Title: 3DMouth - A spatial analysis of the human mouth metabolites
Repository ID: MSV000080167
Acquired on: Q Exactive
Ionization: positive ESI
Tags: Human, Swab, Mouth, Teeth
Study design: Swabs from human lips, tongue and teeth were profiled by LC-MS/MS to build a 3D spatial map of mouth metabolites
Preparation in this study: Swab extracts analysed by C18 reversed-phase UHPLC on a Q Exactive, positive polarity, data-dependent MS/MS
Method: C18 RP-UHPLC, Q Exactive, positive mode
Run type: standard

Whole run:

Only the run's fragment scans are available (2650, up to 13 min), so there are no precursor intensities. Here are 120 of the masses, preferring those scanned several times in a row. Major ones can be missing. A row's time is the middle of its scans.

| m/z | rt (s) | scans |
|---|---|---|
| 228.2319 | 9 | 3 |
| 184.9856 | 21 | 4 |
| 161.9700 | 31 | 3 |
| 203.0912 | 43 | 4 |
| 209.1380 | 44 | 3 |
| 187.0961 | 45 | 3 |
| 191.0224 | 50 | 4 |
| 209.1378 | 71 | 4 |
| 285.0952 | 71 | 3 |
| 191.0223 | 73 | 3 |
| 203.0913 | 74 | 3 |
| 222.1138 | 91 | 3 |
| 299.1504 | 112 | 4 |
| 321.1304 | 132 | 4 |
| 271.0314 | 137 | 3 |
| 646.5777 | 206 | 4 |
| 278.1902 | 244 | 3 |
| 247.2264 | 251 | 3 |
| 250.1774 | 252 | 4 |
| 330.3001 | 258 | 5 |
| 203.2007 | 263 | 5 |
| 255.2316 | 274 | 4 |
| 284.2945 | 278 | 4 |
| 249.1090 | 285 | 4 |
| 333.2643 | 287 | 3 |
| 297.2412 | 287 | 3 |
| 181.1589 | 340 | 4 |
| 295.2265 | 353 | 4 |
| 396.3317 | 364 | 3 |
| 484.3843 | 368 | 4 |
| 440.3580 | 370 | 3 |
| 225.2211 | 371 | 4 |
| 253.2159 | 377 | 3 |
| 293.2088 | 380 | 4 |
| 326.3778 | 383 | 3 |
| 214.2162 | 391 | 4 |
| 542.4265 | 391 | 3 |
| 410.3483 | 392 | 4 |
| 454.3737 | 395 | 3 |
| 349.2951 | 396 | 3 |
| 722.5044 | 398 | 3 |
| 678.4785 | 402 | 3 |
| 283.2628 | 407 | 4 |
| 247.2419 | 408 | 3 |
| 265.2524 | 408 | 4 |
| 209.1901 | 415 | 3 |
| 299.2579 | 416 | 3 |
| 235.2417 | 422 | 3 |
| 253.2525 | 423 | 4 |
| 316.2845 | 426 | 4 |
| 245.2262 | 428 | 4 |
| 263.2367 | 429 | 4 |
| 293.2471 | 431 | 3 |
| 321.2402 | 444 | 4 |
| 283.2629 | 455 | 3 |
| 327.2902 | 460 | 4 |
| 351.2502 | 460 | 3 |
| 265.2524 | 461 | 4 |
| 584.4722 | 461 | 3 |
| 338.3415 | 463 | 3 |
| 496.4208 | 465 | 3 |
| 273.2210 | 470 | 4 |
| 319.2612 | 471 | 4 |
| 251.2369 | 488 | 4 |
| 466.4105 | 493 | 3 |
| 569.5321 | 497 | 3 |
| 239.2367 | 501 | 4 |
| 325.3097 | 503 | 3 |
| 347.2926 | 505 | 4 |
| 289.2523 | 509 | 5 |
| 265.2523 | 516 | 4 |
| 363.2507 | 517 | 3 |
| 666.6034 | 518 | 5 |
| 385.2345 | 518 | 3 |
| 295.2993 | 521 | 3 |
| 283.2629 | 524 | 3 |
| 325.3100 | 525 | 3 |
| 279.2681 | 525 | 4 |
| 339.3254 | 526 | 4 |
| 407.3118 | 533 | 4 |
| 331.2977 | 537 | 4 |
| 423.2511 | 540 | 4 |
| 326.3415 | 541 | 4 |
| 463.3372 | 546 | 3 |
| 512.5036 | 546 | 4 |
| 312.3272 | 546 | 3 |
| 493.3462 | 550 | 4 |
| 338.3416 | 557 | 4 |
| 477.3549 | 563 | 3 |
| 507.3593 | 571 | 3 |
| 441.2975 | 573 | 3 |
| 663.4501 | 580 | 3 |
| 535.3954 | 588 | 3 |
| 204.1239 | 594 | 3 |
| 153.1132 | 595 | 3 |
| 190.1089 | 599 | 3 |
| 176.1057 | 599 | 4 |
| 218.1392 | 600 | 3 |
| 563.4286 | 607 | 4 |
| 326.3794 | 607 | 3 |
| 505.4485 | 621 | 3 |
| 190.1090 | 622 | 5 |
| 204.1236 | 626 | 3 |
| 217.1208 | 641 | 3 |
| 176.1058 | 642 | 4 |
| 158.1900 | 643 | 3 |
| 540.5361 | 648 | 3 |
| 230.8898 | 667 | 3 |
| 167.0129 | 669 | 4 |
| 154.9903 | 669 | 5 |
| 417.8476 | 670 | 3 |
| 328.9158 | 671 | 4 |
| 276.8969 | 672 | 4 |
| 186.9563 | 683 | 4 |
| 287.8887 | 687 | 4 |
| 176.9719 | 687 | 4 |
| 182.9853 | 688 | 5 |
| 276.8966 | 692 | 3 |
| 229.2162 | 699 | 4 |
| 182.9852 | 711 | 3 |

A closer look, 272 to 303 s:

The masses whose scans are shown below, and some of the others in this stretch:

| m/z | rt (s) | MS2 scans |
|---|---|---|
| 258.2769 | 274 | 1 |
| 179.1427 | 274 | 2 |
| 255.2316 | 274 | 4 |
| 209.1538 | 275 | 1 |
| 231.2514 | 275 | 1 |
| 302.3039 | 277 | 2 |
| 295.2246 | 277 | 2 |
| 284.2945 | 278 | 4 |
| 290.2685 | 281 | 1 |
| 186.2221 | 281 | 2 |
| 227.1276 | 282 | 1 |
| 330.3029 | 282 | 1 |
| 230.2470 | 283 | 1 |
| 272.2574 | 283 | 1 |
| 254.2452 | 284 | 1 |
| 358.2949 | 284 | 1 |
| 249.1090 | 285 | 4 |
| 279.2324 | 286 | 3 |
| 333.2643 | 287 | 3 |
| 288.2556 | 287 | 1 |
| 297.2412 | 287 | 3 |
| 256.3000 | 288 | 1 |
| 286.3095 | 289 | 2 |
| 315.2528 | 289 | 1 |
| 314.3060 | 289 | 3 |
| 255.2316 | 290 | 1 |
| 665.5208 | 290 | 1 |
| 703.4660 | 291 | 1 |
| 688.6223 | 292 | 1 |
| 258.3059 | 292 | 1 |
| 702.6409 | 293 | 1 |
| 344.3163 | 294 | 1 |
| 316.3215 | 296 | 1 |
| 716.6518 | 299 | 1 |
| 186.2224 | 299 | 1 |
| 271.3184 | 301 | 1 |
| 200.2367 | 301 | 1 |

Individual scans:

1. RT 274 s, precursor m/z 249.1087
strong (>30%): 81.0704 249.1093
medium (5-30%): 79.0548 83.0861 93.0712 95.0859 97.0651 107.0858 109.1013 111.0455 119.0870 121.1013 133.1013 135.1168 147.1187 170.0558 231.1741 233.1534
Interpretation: Formula candidates: C10H21N2OS2+, score 0.10. Fragments with one fitting formula: 170.0558 C6H8N3O3+, 135.1168 C10H15+, 133.1013 C10H13+, 121.1013 C9H13+, 109.1013 C8H13+, 107.0858 C8H11+, 97.0651 C6H9O+, 95.0859 C7H11+, 83.0861 C6H11+, 81.0704 C6H9+, 79.0548 C6H7+.

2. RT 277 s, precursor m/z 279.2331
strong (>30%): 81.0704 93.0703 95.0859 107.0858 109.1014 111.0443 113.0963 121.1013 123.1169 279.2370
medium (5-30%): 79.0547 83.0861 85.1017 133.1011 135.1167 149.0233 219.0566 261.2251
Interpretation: Fragments with one fitting formula: 135.1167 C10H15+, 133.1011 C10H13+, 121.1013 C9H13+, 113.0963 C7H13O+, 111.0443 C6H7O2+, 109.1014 C8H13+, 107.0858 C8H11+, 95.0859 C7H11+, 93.0703 C7H9+, 85.1017 C6H13+, 83.0861 C6H11+, 81.0704 C6H9+, 79.0547 C6H7+.

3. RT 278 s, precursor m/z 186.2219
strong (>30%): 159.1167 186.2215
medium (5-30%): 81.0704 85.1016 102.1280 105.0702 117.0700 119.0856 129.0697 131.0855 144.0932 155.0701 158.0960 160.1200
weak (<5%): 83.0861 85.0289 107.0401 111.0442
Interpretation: Fragments with one fitting formula: 102.1280 C6H16N+, 85.1016 C6H13+.

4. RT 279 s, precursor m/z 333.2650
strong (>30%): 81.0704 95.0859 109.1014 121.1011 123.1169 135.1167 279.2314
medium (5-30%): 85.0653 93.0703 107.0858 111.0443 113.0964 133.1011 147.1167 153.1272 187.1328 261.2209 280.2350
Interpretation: Likely formula C18H36O5 ([M+H]+, ion C18H37O5+). Estimated probability 0.97.
Possible structures for C18H36O5 [M+H]+ (probability):
0.09 9,11,12-trihydroxyoctadecanoic acid, CCCCCCC(O)C(O)CC(O)CCCCCCCC(=O)O
0.06 10,11,12-trihydroxyoctadecanoic acid, CCCCCCC(O)C(O)C(O)CCCCCCCCC(=O)O
0.05 9,10,12-trihydroxyoctadecanoic acid, CCCCCCC(O)CC(O)C(O)CCCCCCCC(=O)O
0.80 something else
Peaks:
m/z 81.0704 C6H9+
m/z 85.0653 C5H9O+
m/z 93.0703 C7H9+
m/z 95.0859 C7H11+
m/z 107.0858 C8H11+
m/z 109.1014 C8H13+
m/z 111.0443 C6H7O2+
m/z 113.0964 C7H13O+
m/z 121.1011 C9H13+
m/z 133.1011 C10H13+
m/z 135.1167 C10H15+
m/z 147.1167 C11H15+
m/z 153.1272 C10H17O+
m/z 187.1328 C10H19O3+
m/z 261.2209 C18H29O+
m/z 279.2314 C18H31O2+ loss of 3 H2O

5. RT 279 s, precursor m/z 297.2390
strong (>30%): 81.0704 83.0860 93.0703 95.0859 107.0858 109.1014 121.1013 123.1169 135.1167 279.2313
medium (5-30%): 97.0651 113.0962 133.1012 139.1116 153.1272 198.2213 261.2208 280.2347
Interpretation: Fragments with one fitting formula: 97.0651 C6H9O+, 95.0859 C7H11+, 93.0703 C7H9+, 83.0860 C6H11+, 81.0704 C6H9+.

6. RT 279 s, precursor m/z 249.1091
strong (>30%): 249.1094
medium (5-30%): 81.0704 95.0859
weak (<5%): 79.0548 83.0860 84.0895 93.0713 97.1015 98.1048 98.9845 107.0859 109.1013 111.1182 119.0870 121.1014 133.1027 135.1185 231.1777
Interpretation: Best ion formula, uncertain: C9H17N2O6+. The call may need more than this one scan. Estimated probability 0.56.
Possible structures for C9H16N2O6 [M+H]+ (probability):
0.26 Glu-Thr, CC(O)C(NC(=O)C(N)CCC(=O)O)C(=O)O
0.06 gamma-glutamylthreonine, CC(O)C(NC(=O)CCC(N)C(=O)O)C(=O)O
0.68 something else
Peaks:
m/z 79.0548 C6H7+
m/z 81.0704 C6H9+
m/z 83.0860 C6H11+
m/z 95.0859 C7H11+
m/z 97.1015 C7H13+
m/z 107.0859 C8H11+
m/z 109.1013 C8H13+
m/z 249.1094 C9H17N2O6+ precursor

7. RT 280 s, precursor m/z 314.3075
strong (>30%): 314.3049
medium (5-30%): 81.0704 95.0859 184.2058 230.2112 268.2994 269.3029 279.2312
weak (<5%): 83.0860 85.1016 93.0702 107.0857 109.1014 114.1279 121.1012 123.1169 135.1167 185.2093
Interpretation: Fragments with one fitting formula: 114.1279 C7H16N+, 109.1014 C8H13+, 107.0857 C8H11+, 95.0859 C7H11+, 93.0702 C7H9+, 85.1016 C6H13+, 83.0860 C6H11+, 81.0704 C6H9+.

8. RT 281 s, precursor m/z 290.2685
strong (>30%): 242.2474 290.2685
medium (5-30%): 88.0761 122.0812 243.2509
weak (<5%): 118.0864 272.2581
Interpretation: Likely formula C16H35NO3 ([M+H]+, ion C16H36NO3+). Estimated probability 0.81. Likely class: Organonitrogen compounds.
Possible structures for C16H35NO3 [M+H]+ (probability):
0.46 N,N-bis(2-hydroxyethyl)dodecan-1-amine oxide, CCCCCCCCCCCC[N+]([O-])(CCO)CCO
0.54 something else
Peaks:
m/z 88.0761 C4H10NO+
m/z 118.0864 C5H12NO2+
m/z 122.0812 C4H12NO3+
m/z 242.2474 C15H32NO+ loss of CH4O2
m/z 272.2581 C16H34NO2+ loss of H2O
m/z 290.2685 C16H36NO3+ precursor

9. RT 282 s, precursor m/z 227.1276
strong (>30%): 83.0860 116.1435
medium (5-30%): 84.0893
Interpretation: Tentatively 1,6-Bis(acryloyloxy)hexane, C=CC(=O)OCCCCCCOC(=O)C=C (C12H18O4, [M+H]+). Estimated probability 0.62.
Possible structures for C12H18O4 [M+H]+ (probability):
0.62 1,6-Bis(acryloyloxy)hexane, C=CC(=O)OCCCCCCOC(=O)C=C
0.38 something else
Peaks:
m/z 83.0860 C6H11+

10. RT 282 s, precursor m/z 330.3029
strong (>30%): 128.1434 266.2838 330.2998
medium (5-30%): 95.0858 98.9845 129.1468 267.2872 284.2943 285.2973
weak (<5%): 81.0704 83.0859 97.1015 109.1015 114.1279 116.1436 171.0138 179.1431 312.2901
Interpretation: Fragments with one fitting formula: 128.1434 C8H18N+, 114.1279 C7H16N+, 95.0858 C7H11+, 81.0704 C6H9+.

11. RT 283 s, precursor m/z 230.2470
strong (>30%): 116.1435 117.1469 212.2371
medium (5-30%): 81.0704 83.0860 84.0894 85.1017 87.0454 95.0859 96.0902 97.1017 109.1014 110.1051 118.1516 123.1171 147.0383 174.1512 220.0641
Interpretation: Neutral losses: H2O to 212.2371. Fragments with one fitting formula: 116.1435 C7H18N+, 85.1017 C6H13+.

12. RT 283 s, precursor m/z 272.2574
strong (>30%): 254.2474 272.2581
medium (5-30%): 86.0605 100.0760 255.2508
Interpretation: Likely formula C16H33NO2 ([M+H]+, ion C16H34NO2+). Estimated probability 0.80.
Possible structures for C16H33NO2 [M+H]+ (probability):
0.11 CCCCCCCCCCCCN1CCOC(O)C1 (in silico)
0.89 something else
Peaks:
m/z 86.0605 C4H8NO+
m/z 100.0760 C5H10NO+
m/z 254.2474 C16H32NO+ loss of H2O
m/z 272.2581 C16H34NO2+ precursor

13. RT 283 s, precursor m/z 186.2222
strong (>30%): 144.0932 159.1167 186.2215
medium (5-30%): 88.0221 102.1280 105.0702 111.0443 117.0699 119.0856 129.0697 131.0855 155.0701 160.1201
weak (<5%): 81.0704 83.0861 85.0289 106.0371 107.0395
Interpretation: The ion is C12H28N+. Possibly formed in the source. Much of the strong signal is not assigned to this ion.

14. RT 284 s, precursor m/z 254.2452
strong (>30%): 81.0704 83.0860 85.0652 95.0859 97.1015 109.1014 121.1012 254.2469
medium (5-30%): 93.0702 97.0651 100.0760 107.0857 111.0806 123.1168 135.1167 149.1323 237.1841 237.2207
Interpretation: No annotation.

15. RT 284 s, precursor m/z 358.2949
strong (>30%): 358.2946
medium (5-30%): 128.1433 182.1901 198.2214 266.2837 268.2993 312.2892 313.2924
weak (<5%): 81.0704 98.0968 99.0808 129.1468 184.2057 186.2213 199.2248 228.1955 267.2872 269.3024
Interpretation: The ion is C20H40NO4+. Estimated probability 0.94.
Peaks:
m/z 81.0704 C6H9+
m/z 98.0968 C6H12N+
m/z 99.0808 C6H11O+
m/z 128.1433 C8H18N+
m/z 182.1901 C12H24N+
m/z 184.2057 C12H26N+
m/z 186.2213 C12H28N+
m/z 198.2214 C13H28N+
m/z 228.1955 C13H26NO2+
m/z 266.2837 C18H36N+ loss of C2H4O4
m/z 268.2993 C18H38N+ loss of C2H2O4
m/z 312.2892 C19H38NO2+ loss of CH2O2
m/z 358.2946 C20H40NO4+ precursor

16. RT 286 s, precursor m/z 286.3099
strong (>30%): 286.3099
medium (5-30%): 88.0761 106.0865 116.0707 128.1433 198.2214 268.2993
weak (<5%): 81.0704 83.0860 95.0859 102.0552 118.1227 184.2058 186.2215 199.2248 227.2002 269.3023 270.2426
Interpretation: Best ion formula, uncertain: C18H40NO+. Estimated probability 0.83.
Peaks:
m/z 81.0704 C6H9+
m/z 83.0860 C6H11+
m/z 88.0761 C4H10NO+
m/z 95.0859 C7H11+
m/z 118.1227 C6H16NO+
m/z 128.1433 C8H18N+
m/z 184.2058 C12H26N+
m/z 186.2215 C12H28N+
m/z 198.2214 C13H28N+ loss of C5H12O
m/z 268.2993 C18H38N+ loss of H2O
m/z 286.3099 C18H40NO+ precursor

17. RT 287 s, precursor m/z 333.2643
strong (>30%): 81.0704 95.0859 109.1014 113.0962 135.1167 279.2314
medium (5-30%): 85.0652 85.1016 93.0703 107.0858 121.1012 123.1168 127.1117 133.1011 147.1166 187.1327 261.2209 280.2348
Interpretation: Likely formula C18H36O5 ([M+H]+, ion C18H37O5+). Estimated probability 1.00.
Possible structures for C18H36O5 [M+H]+ (probability):
0.09 9,11,12-trihydroxyoctadecanoic acid, CCCCCCC(O)C(O)CC(O)CCCCCCCC(=O)O
0.06 10,11,12-trihydroxyoctadecanoic acid, CCCCCCC(O)C(O)C(O)CCCCCCCCC(=O)O
0.05 9,10,12-trihydroxyoctadecanoic acid, CCCCCCC(O)CC(O)C(O)CCCCCCCC(=O)O
0.80 something else
Peaks:
m/z 81.0704 C6H9+
m/z 85.0652 C5H9O+
m/z 85.1016 C6H13+
m/z 93.0703 C7H9+
m/z 95.0859 C7H11+
m/z 107.0858 C8H11+
m/z 109.1014 C8H13+
m/z 113.0962 C7H13O+
m/z 121.1012 C9H13+
m/z 127.1117 C8H15O+
m/z 133.1011 C10H13+
m/z 135.1167 C10H15+
m/z 147.1166 C11H15+
m/z 187.1327 C10H19O3+
m/z 261.2209 C18H29O+
m/z 279.2314 C18H31O2+ loss of 3 H2O

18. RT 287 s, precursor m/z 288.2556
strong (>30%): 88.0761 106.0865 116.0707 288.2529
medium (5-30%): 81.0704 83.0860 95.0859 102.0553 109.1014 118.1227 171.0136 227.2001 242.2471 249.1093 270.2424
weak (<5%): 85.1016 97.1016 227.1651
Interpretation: Fragments with one fitting formula: 102.0553 C4H8NO2+, 97.1016 C7H13+, 88.0761 C4H10NO+, 85.1016 C6H13+, 83.0860 C6H11+, 81.0704 C6H9+.

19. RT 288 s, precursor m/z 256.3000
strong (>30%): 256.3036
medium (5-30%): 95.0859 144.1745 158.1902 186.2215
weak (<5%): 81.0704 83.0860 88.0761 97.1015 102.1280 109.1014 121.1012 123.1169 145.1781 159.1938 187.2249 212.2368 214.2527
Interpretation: Formula candidates: C17H38N+, score 0.87. If C17H38N+: fragment formulas: 214.2527 C14H32N+, 212.2368 C14H30N+, 186.2215 C12H28N+, 158.1902 C10H24N+, 144.1745 C9H22N+, 102.1280 C6H16N+, 97.1015 C7H13+, 83.0860 C6H11+. Neutral losses: C3H6 to 214.2527.

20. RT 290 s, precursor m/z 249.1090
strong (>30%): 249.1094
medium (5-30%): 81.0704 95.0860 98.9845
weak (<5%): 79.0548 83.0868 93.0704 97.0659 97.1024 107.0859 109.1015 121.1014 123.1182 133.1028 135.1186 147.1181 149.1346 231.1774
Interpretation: Elutes with scan 9, and the two masses fit one molecule, C12H18O4, as [M+H]+ there and [M+Na]+ here. Going by this scan only: Fragments with one fitting formula: 121.1014 C9H13+, 109.1015 C8H13+, 107.0859 C8H11+, 95.0860 C7H11+, 93.0704 C7H9+, 81.0704 C6H9+, 79.0548 C6H7+.

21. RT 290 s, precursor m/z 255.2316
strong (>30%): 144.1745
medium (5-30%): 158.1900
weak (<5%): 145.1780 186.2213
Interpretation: Likely formula C16H30O2 ([M+H]+, ion C16H31O2+). Much of the strong signal is not assigned to this ion.

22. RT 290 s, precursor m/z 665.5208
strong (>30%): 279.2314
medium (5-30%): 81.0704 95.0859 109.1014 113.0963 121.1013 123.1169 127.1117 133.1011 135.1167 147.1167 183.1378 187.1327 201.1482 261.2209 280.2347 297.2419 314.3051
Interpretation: Appears at about the same time as scan 4, and the two masses fit one molecule, C18H36O5, as [M+H]+ there and [2M+H]+ here. So this ion is probably C36H73O10+.
Peaks:
m/z 81.0704 C6H9+
m/z 95.0859 C7H11+
m/z 109.1014 C8H13+
m/z 113.0963 C7H13O+
m/z 121.1013 C9H13+
m/z 127.1117 C8H15O+
m/z 133.1011 C10H13+
m/z 135.1167 C10H15+
m/z 147.1167 C11H15+
m/z 183.1378 C11H19O2+
m/z 187.1327 C10H19O3+
m/z 201.1482 C11H21O3+
m/z 261.2209 C18H29O+
m/z 279.2314 C18H31O2+
m/z 297.2419 C18H33O3+

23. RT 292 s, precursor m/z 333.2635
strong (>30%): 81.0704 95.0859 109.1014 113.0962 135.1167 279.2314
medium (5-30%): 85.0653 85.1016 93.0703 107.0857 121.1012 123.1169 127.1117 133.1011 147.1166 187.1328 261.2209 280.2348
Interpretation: Likely formula C18H36O5 ([M+H]+, ion C18H37O5+). Estimated probability 1.00.
Possible structures for C18H36O5 [M+H]+ (probability):
0.09 9,11,12-trihydroxyoctadecanoic acid, CCCCCCC(O)C(O)CC(O)CCCCCCCC(=O)O
0.06 10,11,12-trihydroxyoctadecanoic acid, CCCCCCC(O)C(O)C(O)CCCCCCCCC(=O)O
0.05 9,10,12-trihydroxyoctadecanoic acid, CCCCCCC(O)CC(O)C(O)CCCCCCCC(=O)O
0.80 something else
Peaks:
m/z 81.0704 C6H9+
m/z 85.0653 C5H9O+
m/z 85.1016 C6H13+
m/z 93.0703 C7H9+
m/z 95.0859 C7H11+
m/z 107.0857 C8H11+
m/z 109.1014 C8H13+
m/z 113.0962 C7H13O+
m/z 121.1012 C9H13+
m/z 127.1117 C8H15O+
m/z 133.1011 C10H13+
m/z 135.1167 C10H15+
m/z 147.1166 C11H15+
m/z 187.1328 C10H19O3+
m/z 261.2209 C18H29O+
m/z 279.2314 C18H31O2+ loss of 3 H2O

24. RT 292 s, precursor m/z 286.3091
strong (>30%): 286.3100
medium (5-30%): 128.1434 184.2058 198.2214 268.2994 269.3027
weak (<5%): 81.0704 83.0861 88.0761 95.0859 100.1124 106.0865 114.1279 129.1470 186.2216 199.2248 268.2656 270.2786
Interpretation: Best ion formula, uncertain: C18H40NO+. This scan alone may not settle the call. Estimated probability 0.79.
Peaks:
m/z 81.0704 C6H9+
m/z 83.0861 C6H11+
m/z 88.0761 C4H10NO+
m/z 95.0859 C7H11+
m/z 100.1124 C6H14N+
m/z 114.1279 C7H16N+
m/z 128.1434 C8H18N+
m/z 184.2058 C12H26N+
m/z 186.2216 C12H28N+
m/z 198.2214 C13H28N+ loss of C5H12O
m/z 268.2994 C18H38N+ loss of H2O
m/z 270.2786 C17H36NO+ loss of CH4
m/z 286.3100 C18H40NO+ precursor

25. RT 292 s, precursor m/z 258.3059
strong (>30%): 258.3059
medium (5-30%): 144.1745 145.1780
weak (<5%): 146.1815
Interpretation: Best ion formula, uncertain: C17H38N+. What was isolated is the M+2 isotope of that ion.

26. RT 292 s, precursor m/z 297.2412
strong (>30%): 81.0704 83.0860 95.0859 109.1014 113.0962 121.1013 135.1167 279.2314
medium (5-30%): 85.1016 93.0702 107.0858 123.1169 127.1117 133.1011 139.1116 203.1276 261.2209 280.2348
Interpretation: Best ion formula, uncertain: C18H33O3+. This scan alone may not settle the call. Estimated probability 0.87.
Peaks:
m/z 81.0704 C6H9+
m/z 83.0860 C6H11+
m/z 85.1016 C6H13+
m/z 93.0702 C7H9+
m/z 95.0859 C7H11+
m/z 107.0858 C8H11+
m/z 109.1014 C8H13+
m/z 113.0962 C7H13O+
m/z 121.1013 C9H13+
m/z 127.1117 C8H15O+
m/z 133.1011 C10H13+
m/z 135.1167 C10H15+
m/z 139.1116 C9H15O+
m/z 261.2209 C18H29O+ loss of 2 H2O
m/z 279.2314 C18H31O2+ loss of H2O

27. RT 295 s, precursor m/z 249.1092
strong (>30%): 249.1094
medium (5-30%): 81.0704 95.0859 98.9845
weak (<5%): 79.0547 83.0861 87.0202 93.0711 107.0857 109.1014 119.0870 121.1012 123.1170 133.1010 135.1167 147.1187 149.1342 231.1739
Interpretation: This mass peaks at the same time as that of scan 9, and together they fit one molecule, C12H18O4, as [M+H]+ there and [M+Na]+ here. From this scan alone: Fragments with one fitting formula: 135.1167 C10H15+, 133.1010 C10H13+, 121.1012 C9H13+, 109.1014 C8H13+, 107.0857 C8H11+, 95.0859 C7H11+, 83.0861 C6H11+, 81.0704 C6H9+, 79.0547 C6H7+.

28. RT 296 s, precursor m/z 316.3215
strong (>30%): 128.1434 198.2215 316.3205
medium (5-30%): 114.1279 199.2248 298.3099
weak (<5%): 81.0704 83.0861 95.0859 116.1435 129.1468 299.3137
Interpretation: Best ion formula, uncertain: C19H42NO2+. Estimated probability 0.83.
Peaks:
m/z 81.0704 C6H9+
m/z 83.0861 C6H11+
m/z 95.0859 C7H11+
m/z 114.1279 C7H16N+
m/z 116.1435 C7H18N+
m/z 128.1434 C8H18N+
m/z 198.2215 C13H28N+
m/z 298.3099 C19H40NO+ loss of H2O
m/z 316.3205 C19H42NO2+ precursor

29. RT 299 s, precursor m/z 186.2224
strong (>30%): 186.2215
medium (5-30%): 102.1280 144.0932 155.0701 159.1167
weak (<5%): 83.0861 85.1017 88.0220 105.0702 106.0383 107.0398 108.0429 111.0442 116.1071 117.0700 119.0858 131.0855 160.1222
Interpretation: Best ion formula, uncertain: C12H28N+. Possibly formed in the source.

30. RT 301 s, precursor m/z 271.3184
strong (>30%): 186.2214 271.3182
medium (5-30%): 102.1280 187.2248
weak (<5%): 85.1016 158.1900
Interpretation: The ion is C18H40N+. What was isolated is the M+1 isotope of that ion. Estimated probability 0.93.

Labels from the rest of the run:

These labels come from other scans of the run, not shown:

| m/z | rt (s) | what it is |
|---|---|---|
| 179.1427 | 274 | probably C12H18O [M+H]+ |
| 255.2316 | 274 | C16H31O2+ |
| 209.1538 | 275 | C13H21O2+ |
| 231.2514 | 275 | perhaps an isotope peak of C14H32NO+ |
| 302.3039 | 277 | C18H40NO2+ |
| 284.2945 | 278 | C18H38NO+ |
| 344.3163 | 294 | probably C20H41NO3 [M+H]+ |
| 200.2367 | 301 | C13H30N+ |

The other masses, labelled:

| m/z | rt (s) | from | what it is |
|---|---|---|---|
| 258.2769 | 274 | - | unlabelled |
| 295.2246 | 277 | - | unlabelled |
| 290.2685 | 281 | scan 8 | probably C16H35NO3 [M+H]+ |
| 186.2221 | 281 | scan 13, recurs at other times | probably C12H28N+ (the spectrum may be mixed) (perhaps background, or a peak's tail) |
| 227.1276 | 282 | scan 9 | tentatively 1,6-Bis(acryloyloxy)hexane, C12H18O4 [M+H]+, usually a lab contaminant |
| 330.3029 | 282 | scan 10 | unlabelled |
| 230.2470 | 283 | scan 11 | unlabelled |
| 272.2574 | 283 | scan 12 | probably C16H33NO2 [M+H]+ |
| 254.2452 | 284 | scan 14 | unlabelled |
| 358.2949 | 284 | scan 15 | C20H40NO4+ |
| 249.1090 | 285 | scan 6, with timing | tentatively C9H17N2O6+, though it may just be [M+Na]+ of the molecule that gives 227.1276 (tentatively 1,6-Bis(acryloyloxy)hexane), usually a lab contaminant |
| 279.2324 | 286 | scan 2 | unlabelled |
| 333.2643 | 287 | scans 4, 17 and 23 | probably C18H36O5 [M+H]+ |
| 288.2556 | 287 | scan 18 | unlabelled |
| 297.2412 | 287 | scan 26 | tentatively C18H33O3+ |
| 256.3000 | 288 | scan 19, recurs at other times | unlabelled (perhaps background, or a peak's tail) |
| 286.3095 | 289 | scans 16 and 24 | tentatively C18H40NO+ |
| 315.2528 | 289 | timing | probably [M+H-H2O]+ of the molecule that gives 333.2643 (C18H36O5) |
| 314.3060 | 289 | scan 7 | unlabelled |
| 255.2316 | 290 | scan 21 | probably C16H30O2 [M+H]+ (the spectrum may be mixed) |
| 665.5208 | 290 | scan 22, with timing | probably [2M+H]+ of the molecule that gives 333.2643 (C18H36O5) |
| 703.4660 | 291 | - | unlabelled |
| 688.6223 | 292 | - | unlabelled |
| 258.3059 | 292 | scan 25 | perhaps an isotope peak of C17H38N+ |
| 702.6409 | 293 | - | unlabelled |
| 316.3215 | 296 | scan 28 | tentatively C19H42NO2+ |
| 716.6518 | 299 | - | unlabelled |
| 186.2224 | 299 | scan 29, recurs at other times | tentatively C12H28N+ (perhaps background, or a peak's tail) |
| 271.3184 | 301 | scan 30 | perhaps an isotope peak of C18H40N+ |

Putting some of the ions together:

- At 287 s, 3 masses probably come from one molecule, C18H36O5: 333.2643 [M+H]+, 315.2528 [M+H-H2O]+ and 665.5208 [2M+H]+.